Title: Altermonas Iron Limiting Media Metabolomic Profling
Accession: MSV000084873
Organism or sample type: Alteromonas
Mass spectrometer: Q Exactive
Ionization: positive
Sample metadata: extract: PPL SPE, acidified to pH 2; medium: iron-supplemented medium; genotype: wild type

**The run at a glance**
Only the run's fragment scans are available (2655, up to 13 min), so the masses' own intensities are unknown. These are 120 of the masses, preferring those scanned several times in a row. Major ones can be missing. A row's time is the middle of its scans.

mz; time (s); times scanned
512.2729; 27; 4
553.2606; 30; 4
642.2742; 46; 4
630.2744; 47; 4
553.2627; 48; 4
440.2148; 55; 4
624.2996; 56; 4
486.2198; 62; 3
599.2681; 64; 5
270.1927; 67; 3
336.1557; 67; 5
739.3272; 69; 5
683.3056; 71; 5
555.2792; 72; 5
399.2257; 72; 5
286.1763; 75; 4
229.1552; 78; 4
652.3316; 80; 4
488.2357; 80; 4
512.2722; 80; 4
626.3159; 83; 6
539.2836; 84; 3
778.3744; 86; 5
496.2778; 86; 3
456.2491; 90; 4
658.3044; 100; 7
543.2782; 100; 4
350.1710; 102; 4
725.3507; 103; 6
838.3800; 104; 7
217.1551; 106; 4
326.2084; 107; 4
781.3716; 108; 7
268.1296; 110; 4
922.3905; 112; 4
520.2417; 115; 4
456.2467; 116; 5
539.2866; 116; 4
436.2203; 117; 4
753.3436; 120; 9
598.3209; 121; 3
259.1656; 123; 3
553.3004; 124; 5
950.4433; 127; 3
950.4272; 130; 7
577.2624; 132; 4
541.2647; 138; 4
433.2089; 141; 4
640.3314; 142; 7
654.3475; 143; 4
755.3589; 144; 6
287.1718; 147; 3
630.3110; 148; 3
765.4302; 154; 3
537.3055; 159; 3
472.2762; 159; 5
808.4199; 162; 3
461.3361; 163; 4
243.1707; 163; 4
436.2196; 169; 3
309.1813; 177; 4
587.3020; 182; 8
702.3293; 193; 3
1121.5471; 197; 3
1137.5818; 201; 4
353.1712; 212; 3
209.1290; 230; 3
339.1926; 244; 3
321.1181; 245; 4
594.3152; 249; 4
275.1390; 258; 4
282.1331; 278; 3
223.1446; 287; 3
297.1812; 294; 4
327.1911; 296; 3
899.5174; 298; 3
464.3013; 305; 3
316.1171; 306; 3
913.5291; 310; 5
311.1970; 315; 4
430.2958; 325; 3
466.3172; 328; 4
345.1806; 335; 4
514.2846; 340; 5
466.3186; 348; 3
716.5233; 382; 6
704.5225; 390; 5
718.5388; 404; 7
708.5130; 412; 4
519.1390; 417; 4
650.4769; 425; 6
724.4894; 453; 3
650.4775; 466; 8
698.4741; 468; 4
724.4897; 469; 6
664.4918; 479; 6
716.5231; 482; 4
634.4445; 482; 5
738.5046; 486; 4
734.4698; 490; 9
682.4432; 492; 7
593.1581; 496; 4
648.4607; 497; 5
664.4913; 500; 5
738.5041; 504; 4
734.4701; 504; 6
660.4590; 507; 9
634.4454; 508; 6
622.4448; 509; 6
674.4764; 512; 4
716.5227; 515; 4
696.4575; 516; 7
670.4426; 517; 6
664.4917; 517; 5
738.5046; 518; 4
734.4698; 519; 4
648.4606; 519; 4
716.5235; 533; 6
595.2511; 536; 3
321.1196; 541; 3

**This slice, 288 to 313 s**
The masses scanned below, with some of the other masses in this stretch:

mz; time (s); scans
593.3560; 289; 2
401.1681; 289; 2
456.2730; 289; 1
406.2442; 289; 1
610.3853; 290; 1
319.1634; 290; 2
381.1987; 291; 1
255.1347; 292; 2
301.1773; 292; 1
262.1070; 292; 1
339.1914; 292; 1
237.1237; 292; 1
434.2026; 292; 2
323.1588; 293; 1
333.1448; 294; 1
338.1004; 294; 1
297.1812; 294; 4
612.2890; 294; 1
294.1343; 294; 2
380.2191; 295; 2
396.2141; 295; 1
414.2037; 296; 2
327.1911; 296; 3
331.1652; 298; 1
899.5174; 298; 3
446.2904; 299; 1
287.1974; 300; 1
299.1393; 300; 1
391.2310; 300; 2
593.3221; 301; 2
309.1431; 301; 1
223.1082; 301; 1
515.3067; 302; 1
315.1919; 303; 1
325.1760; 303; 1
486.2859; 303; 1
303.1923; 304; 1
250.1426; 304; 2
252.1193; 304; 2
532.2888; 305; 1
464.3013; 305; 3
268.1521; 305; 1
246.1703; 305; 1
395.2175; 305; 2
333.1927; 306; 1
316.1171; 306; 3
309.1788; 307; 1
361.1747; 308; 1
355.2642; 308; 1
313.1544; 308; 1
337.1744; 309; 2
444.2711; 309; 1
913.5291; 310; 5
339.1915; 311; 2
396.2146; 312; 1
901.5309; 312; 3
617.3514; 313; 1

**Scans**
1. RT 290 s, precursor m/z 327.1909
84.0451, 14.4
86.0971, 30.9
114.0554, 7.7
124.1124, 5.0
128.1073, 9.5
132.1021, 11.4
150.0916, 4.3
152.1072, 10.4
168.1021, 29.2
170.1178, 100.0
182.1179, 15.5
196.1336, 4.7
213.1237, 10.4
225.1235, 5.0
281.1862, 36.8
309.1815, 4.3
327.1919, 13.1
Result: C16H27N2O5+; most likely C16H26N2O5 as [M+H]+. No structure assigned.
Assigned peaks:
m/z 84.0451 C4H6NO+
m/z 86.0971 C5H12N+
m/z 114.0554 C5H8NO2+
m/z 124.1124 C8H14N+
m/z 128.1073 C7H14NO+ (C9H13NO4 lost)
m/z 132.1021 C6H14NO2+ (C10H13NO3 lost)
m/z 150.0916 C9H12NO+ (C7H15NO4 lost)
m/z 152.1072 C9H14NO+ (C7H13NO4 lost)
m/z 168.1021 C9H14NO2+ (C7H13NO3 lost)
m/z 170.1178 C9H16NO2+ (C7H11NO3 lost)
m/z 182.1179 C10H16NO2+ (C6H11NO3 lost)
m/z 196.1336 C11H18NO2+ (C5H9NO3 lost)
m/z 213.1237 C10H17N2O3+ (C6H10O2 lost)
m/z 225.1235 C11H17N2O3+ (C5H10O2 lost)
m/z 281.1862 C15H25N2O3+ (CH2O2 lost)
m/z 309.1815 C16H25N2O4+ (H2O lost)
m/z 327.1919 C16H27N2O5+ precursor

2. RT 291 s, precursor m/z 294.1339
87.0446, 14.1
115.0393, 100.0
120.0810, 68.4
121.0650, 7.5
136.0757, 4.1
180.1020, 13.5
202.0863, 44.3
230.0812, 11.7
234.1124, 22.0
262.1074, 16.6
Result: Ion formula C15H20NO5+; adduct and structure open.
Assigned peaks:
m/z 87.0446 C4H7O2+
m/z 115.0393 C5H7O3+ (C10H13NO2 lost)
m/z 120.0810 C8H10N+ (C7H10O5 lost)
m/z 121.0650 C8H9O+ (C7H11NO4 lost)
m/z 136.0757 C8H10NO+ (C7H10O4 lost)
m/z 180.1020 C10H14NO2+ (C5H6O3 lost)
m/z 202.0863 C12H12NO2+ (C3H8O3 lost)
m/z 230.0812 C13H12NO3+
m/z 234.1124 C13H16NO3+ (C2H4O2 lost)
m/z 262.1074 C14H16NO4+ (CH4O lost)

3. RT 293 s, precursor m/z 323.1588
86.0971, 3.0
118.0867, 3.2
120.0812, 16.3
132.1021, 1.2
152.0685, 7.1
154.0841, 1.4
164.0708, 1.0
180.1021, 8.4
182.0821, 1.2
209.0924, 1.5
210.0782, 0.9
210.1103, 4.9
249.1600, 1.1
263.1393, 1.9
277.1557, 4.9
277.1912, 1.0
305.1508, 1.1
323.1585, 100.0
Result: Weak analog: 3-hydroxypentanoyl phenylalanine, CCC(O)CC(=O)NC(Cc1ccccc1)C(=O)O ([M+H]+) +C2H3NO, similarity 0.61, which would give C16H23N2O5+. Tentative formulas, best first: C14H24N2NaO5+, score 0.09. By mass alone: 132.1021 C6H14NO2+, 120.0812 C8H10N+, 118.0867 C5H12NO2+, 86.0971 C5H12N+.

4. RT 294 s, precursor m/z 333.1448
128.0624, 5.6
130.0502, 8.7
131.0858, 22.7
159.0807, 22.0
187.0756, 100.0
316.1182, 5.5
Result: Ion formula C17H21N2O5+; adduct and structure open. Likely class: Carboxylic acids and derivatives.
Assigned peaks:
m/z 130.0502 C5H8NO3+
m/z 131.0858 C10H11+
m/z 159.0807 C11H11O+ (C6H10N2O4 lost)
m/z 187.0756 C12H11O2+ (C5H10N2O3 lost)
m/z 316.1182 C17H18NO5+ (NH3 lost)

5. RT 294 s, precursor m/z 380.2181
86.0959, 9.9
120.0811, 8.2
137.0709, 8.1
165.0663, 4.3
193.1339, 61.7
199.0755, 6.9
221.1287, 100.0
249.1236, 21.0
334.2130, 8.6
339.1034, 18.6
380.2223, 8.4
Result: Ion formula C19H30N3O5+; adduct and structure open. Likely class: Carboxylic acids and derivatives.
Assigned peaks:
m/z 86.0959 C5H12N+
m/z 120.0811 C8H10N+
m/z 137.0709 C7H9N2O+
m/z 165.0663 C8H9N2O2+
m/z 193.1339 C11H17N2O+ (C8H13NO4 lost)
m/z 199.0755 C13H11O2+
m/z 221.1287 C12H17N2O2+ (C7H13NO3 lost)
m/z 249.1236 C13H17N2O3+ (C6H13NO2 lost)
m/z 334.2130 C18H28N3O3+ (CH2O2 lost)
m/z 380.2223 C19H30N3O5+ precursor

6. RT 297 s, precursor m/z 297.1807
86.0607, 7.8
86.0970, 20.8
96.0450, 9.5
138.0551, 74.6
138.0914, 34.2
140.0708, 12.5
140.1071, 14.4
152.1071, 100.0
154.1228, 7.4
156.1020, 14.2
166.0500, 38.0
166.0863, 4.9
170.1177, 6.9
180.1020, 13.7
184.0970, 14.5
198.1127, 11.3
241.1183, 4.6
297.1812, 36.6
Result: Best ion formula, uncertain: C15H25N2O4+.
Assigned peaks:
m/z 86.0607 C4H8NO+
m/z 86.0970 C5H12N+
m/z 96.0450 C5H6NO+
m/z 138.0551 C7H8NO2+ (C8H17NO2 lost)
m/z 138.0914 C8H12NO+ (C7H13NO3 lost)
m/z 140.0708 C7H10NO2+ (C8H15NO2 lost)
m/z 140.1071 C8H14NO+ (C7H11NO3 lost)
m/z 152.1071 C9H14NO+ (C6H11NO3 lost)
m/z 154.1228 C9H16NO+ (C6H9NO3 lost)
m/z 156.1020 C8H14NO2+ (C7H11NO2 lost)
m/z 166.0500 C8H8NO3+ (C7H17NO lost)
m/z 166.0863 C9H12NO2+ (C6H13NO2 lost)
m/z 170.1177 C9H16NO2+ (C6H9NO2 lost)
m/z 180.1020 C10H14NO2+ (C5H11NO2 lost)
m/z 184.0970 C9H14NO3+ (C6H11NO lost)
m/z 198.1127 C10H16NO3+ (C5H9NO lost)
m/z 241.1183 C11H17N2O4+ (C4H8 lost)
m/z 297.1812 C15H25N2O4+ precursor

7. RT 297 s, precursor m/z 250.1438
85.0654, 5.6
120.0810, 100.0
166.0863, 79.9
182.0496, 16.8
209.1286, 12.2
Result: Ion formula C14H20NO3+; adduct and structure open.
Assigned peaks:
m/z 85.0654 C5H9O+ (C9H11NO2 lost)
m/z 120.0810 C8H10N+ (C6H10O3 lost)
m/z 166.0863 C9H12NO2+ (C5H8O lost)

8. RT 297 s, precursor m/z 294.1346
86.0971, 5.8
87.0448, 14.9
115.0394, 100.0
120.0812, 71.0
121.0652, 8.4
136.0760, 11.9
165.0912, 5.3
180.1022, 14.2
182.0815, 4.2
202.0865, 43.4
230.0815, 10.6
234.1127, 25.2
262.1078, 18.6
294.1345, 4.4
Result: [M+H]+ of C15H19NO5, probably COC(=O)CCC(=O)NC(Cc1ccccc1)C(=O)OC.
Possible structures for C15H19NO5 [M+H]+ (probability):
COC(=O)CCC(=O)NC(Cc1ccccc1)C(=O)OC: 0.74
other: 0.26
Assigned peaks:
m/z 86.0971 C5H12N+
m/z 87.0448 C4H7O2+ from *CCC(=O)OC
m/z 115.0394 C5H7O3+ from *C(=O)CCC(=O)OC
m/z 120.0812 C8H10N+ phenylalanine immonium
m/z 121.0652 C8H9O+ (C7H11NO4 lost)
m/z 136.0760 C8H10NO+ (C7H10O4 lost)
m/z 165.0912 C10H13O2+ from *C(Cc1ccccc1)C(=O)OC
m/z 180.1022 C10H14NO2+ from *NC(Cc1ccccc1)C(=O)OC
m/z 182.0815 C9H12NO3+ (C6H8O2 lost)
m/z 202.0865 C12H12NO2+ (C3H8O3 lost)
m/z 230.0815 C13H12NO3+
m/z 234.1127 C13H16NO3+ (C2H4O2 lost)
m/z 262.1078 C14H16NO4+ (CH4O lost)
m/z 294.1345 C15H20NO5+ precursor

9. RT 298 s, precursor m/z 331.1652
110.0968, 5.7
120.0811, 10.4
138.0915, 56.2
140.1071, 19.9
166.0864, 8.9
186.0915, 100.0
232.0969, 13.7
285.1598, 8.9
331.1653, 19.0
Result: Ion formula C18H23N2O4+; adduct and structure open. Likely class: Carboxylic acids and derivatives.
Assigned peaks:
m/z 110.0968 C7H12N+
m/z 120.0811 C8H10N+
m/z 138.0915 C8H12NO+ (C10H11NO3 lost)
m/z 140.1071 C8H14NO+ (C10H9NO3 lost)
m/z 166.0864 C9H12NO2+ (C9H11NO2 lost)
m/z 186.0915 C12H12NO+ (C6H11NO3 lost)
m/z 232.0969 C13H14NO3+ (C5H9NO lost)
m/z 285.1598 C17H21N2O2+ (CH2O2 lost)
m/z 331.1653 C18H23N2O4+ precursor

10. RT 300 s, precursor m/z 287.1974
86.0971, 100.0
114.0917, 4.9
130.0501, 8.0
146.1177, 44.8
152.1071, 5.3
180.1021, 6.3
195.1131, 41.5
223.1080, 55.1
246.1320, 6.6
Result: C14H27N2O4+; most likely C14H26N2O4 as [M+H]+. No structure assigned.
Assigned peaks:
m/z 86.0971 C5H12N+
m/z 114.0917 C6H12NO+ (C8H15NO3 lost)
m/z 130.0501 C5H8NO3+ (C9H19NO lost)
m/z 146.1177 C7H16NO2+ (C7H11NO2 lost)
m/z 152.1071 C9H14NO+ (C5H13NO3 lost)

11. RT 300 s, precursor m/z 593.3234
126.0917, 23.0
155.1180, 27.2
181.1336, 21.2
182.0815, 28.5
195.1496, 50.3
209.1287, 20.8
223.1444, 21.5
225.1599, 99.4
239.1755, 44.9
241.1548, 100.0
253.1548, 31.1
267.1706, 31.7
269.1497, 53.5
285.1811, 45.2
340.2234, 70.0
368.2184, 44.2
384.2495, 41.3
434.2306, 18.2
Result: By mass alone: 126.0917 C7H12NO+.

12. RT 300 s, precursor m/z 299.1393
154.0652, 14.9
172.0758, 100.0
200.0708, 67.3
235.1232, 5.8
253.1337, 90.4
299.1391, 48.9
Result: C17H19N2O3+; most likely C17H18N2O3 as [M+H]+. No structure assigned.
Possible structures for C17H18N2O3 [M+H]+ (probability):
CC(C)C(NC(=O)c1cccc(-c2ccccc2)n1)C(=O)O (in silico): 0.13
other: 0.87
Assigned peaks:
m/z 154.0652 C11H8N+ (C6H11NO3 lost)
m/z 172.0758 C11H10NO+ (C6H9NO2 lost)
m/z 200.0708 C12H10NO2+ (C5H9NO lost)
m/z 235.1232 C16H15N2+ (CH2O2 + H2O lost)
m/z 253.1337 C16H17N2O+ (CH2O2 lost)
m/z 299.1391 C17H19N2O3+ precursor

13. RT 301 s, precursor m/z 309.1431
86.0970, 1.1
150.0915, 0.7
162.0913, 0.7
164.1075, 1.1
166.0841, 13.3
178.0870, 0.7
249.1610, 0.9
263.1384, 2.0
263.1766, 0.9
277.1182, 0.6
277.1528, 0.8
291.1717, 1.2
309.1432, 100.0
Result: Best ion formula, uncertain: C13H22N2NaO5+. This ion alone may not settle the call.
Assigned peaks:
m/z 86.0970 C5H12N+
m/z 150.0915 C9H12NO+ (C4H10NNaO4 lost)
m/z 162.0913 C10H12NO+
m/z 164.1075 C10H14NO+ (C3H8NNaO4 lost)
m/z 166.0841 C7H13NNaO2+ (C6H9NO3 lost)
m/z 178.0870 C10H12NO2+
m/z 263.1384 C12H20N2NaO3+ (CH2O2 lost)
m/z 309.1432 C13H22N2NaO5+ precursor

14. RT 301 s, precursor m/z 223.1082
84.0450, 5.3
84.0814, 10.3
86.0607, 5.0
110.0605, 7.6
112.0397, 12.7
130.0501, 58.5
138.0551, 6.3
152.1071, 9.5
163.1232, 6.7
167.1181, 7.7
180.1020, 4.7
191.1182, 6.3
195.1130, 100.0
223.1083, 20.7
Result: Best ion formula, uncertain: C11H15N2O3+.
Assigned peaks:
m/z 84.0450 C4H6NO+ (C7H9NO2 lost)
m/z 84.0814 C5H10N+ (C6H5NO3 lost)
m/z 86.0607 C4H8NO+ (C7H7NO2 lost)
m/z 110.0605 C6H8NO+ (C5H7NO2 lost)
m/z 112.0397 C5H6NO2+ (C6H9NO lost)
m/z 130.0501 C5H8NO3+ (C6H7N lost)
m/z 138.0551 C7H8NO2+ (C4H7NO lost)
m/z 152.1071 C9H14NO+ (C2HNO2 lost)
m/z 167.1181 C9H15N2O+ (C2O2 lost)
m/z 180.1020 C10H14NO2+ (HNCO lost)
m/z 195.1130 C10H15N2O2+ (CO lost)
m/z 223.1083 C11H15N2O3+ precursor

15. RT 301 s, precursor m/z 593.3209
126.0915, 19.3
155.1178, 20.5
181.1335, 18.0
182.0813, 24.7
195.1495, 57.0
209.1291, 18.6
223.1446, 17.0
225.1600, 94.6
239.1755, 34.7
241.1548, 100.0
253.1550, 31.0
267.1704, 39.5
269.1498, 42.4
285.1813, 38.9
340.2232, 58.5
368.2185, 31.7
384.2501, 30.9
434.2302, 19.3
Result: Best ion formula, uncertain: C29H45N4O9+. A better scan would help confirm this.
Assigned peaks:
m/z 126.0915 C7H12NO+
m/z 155.1178 C8H15N2O+
m/z 181.1335 C10H17N2O+
m/z 182.0813 C9H12NO3+
m/z 195.1495 C11H19N2O+
m/z 209.1291 C11H17N2O2+
m/z 223.1446 C12H19N2O2+
m/z 225.1600 C12H21N2O2+
m/z 239.1755 C13H23N2O2+
m/z 241.1548 C12H21N2O3+
m/z 253.1550 C13H21N2O3+
m/z 267.1704 C14H23N2O3+
m/z 269.1498 C13H21N2O4+
m/z 285.1813 C14H25N2O4+
m/z 340.2232 C17H30N3O4+
m/z 368.2185 C18H30N3O5+
m/z 384.2501 C19H34N3O5+
m/z 434.2302 C22H32N3O6+ (C7H13NO3 lost)

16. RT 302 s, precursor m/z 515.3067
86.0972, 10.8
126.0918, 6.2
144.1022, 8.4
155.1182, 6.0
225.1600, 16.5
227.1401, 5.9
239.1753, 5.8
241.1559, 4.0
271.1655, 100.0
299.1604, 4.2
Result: By mass alone: 155.1182 C8H15N2O+, 144.1022 C7H14NO2+, 126.0918 C7H12NO+, 86.0972 C5H12N+.

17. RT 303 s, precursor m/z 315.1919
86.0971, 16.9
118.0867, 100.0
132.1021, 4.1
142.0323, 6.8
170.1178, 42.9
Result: C15H27N2O5+; most likely C15H26N2O5 as [M+H]+. No structure assigned.
Assigned peaks:
m/z 86.0971 C5H12N+
m/z 118.0867 C5H12NO2+ (C10H15NO3 lost)
m/z 132.1021 C6H14NO2+ (C9H13NO3 lost)
m/z 170.1178 C9H16NO2+ (C6H11NO3 lost)

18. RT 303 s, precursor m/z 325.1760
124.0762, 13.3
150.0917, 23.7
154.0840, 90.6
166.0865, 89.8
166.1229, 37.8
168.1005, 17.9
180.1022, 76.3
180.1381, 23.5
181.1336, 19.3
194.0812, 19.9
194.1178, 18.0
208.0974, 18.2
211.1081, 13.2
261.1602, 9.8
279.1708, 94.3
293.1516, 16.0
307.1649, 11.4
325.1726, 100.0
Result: Mass differences fit H2O to 307.1649, CH2O2 to 279.1708, CH2O2 + H2O to 261.1602. By mass alone: 166.1229 C10H16NO+, 150.0917 C9H12NO+, 124.0762 C7H10NO+.

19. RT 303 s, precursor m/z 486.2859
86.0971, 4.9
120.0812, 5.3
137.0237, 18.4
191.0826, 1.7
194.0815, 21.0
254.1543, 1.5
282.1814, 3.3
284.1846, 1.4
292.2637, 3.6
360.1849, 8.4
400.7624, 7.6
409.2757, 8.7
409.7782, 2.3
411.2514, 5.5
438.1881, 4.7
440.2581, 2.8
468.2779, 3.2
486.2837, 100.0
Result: Best ion formula, uncertain: C26H41NNaO6+. This ion alone may not settle the call.
Assigned peaks:
m/z 86.0971 C5H12N+
m/z 120.0812 C8H10N+
m/z 137.0237 C7H5O3+
m/z 194.0815 C10H12NO3+
m/z 254.1543 C17H20NO+
m/z 284.1846 C13H27NNaO4+
m/z 292.2637 C19H34NO+ (C7H7NaO5 lost)
m/z 411.2514 C24H36NaO4+ (C2H5NO2 lost)
m/z 486.2837 C26H41NNaO6+ precursor

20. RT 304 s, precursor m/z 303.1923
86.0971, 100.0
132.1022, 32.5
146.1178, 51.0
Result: C14H27N2O5+; most likely C14H26N2O5 as [M+H]+. No structure assigned.
Assigned peaks:
m/z 86.0971 C5H12N+
m/z 132.1022 C6H14NO2+ (C8H13NO3 lost)
m/z 146.1178 C7H16NO2+ (C7H11NO3 lost)

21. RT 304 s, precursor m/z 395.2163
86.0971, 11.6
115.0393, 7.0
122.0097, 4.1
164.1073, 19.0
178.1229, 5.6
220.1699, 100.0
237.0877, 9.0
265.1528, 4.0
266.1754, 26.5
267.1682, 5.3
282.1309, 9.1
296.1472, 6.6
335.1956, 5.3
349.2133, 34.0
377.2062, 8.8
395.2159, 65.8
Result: Tentative formulas, best first: C20H31N2O6+, score 0.48. By mass alone: 164.1073 C10H14NO+, 115.0393 C5H7O3+, 86.0971 C5H12N+.

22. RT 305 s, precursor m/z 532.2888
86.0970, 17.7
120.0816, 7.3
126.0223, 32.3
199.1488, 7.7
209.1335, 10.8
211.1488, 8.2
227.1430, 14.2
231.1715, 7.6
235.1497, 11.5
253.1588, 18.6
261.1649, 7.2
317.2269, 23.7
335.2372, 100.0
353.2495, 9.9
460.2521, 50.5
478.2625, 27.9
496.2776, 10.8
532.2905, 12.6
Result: By mass alone: 120.0816 C8H10N+, 86.0970 C5H12N+.

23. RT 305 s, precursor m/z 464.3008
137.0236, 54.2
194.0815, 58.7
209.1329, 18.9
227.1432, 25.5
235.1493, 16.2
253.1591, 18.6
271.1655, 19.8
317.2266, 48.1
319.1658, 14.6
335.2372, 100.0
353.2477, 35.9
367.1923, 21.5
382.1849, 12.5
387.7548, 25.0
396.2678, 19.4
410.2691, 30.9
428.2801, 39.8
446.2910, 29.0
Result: Ion formula C26H42NO6+; adduct and structure open. Likely class: Steroids and steroid derivatives.
Assigned peaks:
m/z 137.0236 C7H5O3+
m/z 194.0815 C10H12NO3+
m/z 209.1329 C16H17+
m/z 227.1432 C16H19O+
m/z 235.1493 C18H19+
m/z 253.1591 C18H21O+
m/z 317.2266 C24H29+
m/z 335.2372 C24H31O+
m/z 353.2477 C24H33O2+
m/z 410.2691 C26H36NO3+ (3 H2O lost)
m/z 428.2801 C26H38NO4+ (2 H2O lost)
m/z 446.2910 C26H40NO5+ (H2O lost)

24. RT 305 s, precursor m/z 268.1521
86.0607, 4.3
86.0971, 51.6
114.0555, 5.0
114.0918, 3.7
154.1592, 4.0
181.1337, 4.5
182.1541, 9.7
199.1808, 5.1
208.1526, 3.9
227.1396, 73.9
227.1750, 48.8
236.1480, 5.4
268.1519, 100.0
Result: By mass alone: 154.1592 C10H20N+, 114.0918 C6H12NO+, 114.0555 C5H8NO2+, 86.0971 C5H12N+, 86.0607 C4H8NO+.

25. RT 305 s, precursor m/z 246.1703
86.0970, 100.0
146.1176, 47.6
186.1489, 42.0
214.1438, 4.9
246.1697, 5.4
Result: Ion formula C12H24NO4+; adduct and structure open.
Assigned peaks:
m/z 86.0970 C5H12N+ (C7H12O4 lost)
m/z 146.1176 C7H16NO2+ (C5H8O2 lost)
m/z 186.1489 C10H20NO2+ (C2H4O2 lost)
m/z 214.1438 C11H20NO3+ (CH4O lost)
m/z 246.1697 C12H24NO4+ precursor

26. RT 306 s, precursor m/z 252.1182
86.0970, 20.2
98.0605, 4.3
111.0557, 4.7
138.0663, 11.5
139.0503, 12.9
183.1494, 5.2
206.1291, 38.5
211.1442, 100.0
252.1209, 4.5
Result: By mass alone: 138.0663 C6H8N3O+, 86.0970 C5H12N+.

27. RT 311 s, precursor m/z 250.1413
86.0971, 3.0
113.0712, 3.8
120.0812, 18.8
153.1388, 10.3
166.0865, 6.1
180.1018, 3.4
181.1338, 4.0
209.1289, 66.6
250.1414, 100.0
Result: Best ion formula, uncertain: C12H21NNaO3+. This ion alone may not settle the call.

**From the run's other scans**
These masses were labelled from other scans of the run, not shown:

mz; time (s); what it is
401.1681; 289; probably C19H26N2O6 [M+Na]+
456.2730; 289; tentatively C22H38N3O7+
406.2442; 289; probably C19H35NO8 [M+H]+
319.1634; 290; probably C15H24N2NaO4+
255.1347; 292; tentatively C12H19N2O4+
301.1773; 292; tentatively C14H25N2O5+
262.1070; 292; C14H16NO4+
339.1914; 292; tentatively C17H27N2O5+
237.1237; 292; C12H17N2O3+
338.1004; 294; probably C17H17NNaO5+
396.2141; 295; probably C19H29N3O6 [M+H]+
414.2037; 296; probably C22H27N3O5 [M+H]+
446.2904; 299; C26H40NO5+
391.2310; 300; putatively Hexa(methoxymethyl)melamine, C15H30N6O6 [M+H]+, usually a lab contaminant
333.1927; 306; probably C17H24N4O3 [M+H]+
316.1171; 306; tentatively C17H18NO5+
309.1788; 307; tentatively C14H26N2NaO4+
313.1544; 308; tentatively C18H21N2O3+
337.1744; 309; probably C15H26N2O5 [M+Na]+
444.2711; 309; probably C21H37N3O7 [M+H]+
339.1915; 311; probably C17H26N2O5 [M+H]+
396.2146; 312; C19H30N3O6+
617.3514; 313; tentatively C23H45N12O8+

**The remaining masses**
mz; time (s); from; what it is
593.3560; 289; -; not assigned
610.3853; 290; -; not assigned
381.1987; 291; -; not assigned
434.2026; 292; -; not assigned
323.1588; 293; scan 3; not assigned
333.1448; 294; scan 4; C17H21N2O5+
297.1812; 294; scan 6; tentatively C15H25N2O4+
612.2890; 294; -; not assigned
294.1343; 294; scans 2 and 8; likely COC(=O)CCC(=O)NC(Cc1ccccc1)C(=O)OC, C15H19NO5 [M+H]+
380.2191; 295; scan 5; C19H30N3O5+
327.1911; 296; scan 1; probably C16H26N2O5 [M+H]+
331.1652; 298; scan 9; C18H23N2O4+
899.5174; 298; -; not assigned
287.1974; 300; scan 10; probably C14H26N2O4 [M+H]+
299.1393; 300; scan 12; probably C17H18N2O3 [M+H]+
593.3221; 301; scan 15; tentatively C29H45N4O9+
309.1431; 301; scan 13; tentatively C13H22N2NaO5+
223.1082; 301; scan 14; tentatively C11H15N2O3+
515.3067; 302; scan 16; not assigned
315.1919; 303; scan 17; probably C15H26N2O5 [M+H]+
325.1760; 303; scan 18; not assigned
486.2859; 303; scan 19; tentatively C26H41NNaO6+
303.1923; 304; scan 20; probably C14H26N2O5 [M+H]+
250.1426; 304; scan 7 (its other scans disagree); C14H20NO3+
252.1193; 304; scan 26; not assigned
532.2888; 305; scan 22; not assigned
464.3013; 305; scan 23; C26H42NO6+
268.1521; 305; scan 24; not assigned
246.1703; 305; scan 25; C12H24NO4+
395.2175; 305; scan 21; not assigned
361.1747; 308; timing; probably [M+Na]+ of the molecule that gives 339.1915 (C17H26N2O5)
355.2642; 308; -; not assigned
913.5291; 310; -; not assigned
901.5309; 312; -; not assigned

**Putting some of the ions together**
- At 311 s, 2 masses probably come from one molecule, C17H26N2O5: 339.1915 [M+H]+ and 361.1747 [M+Na]+.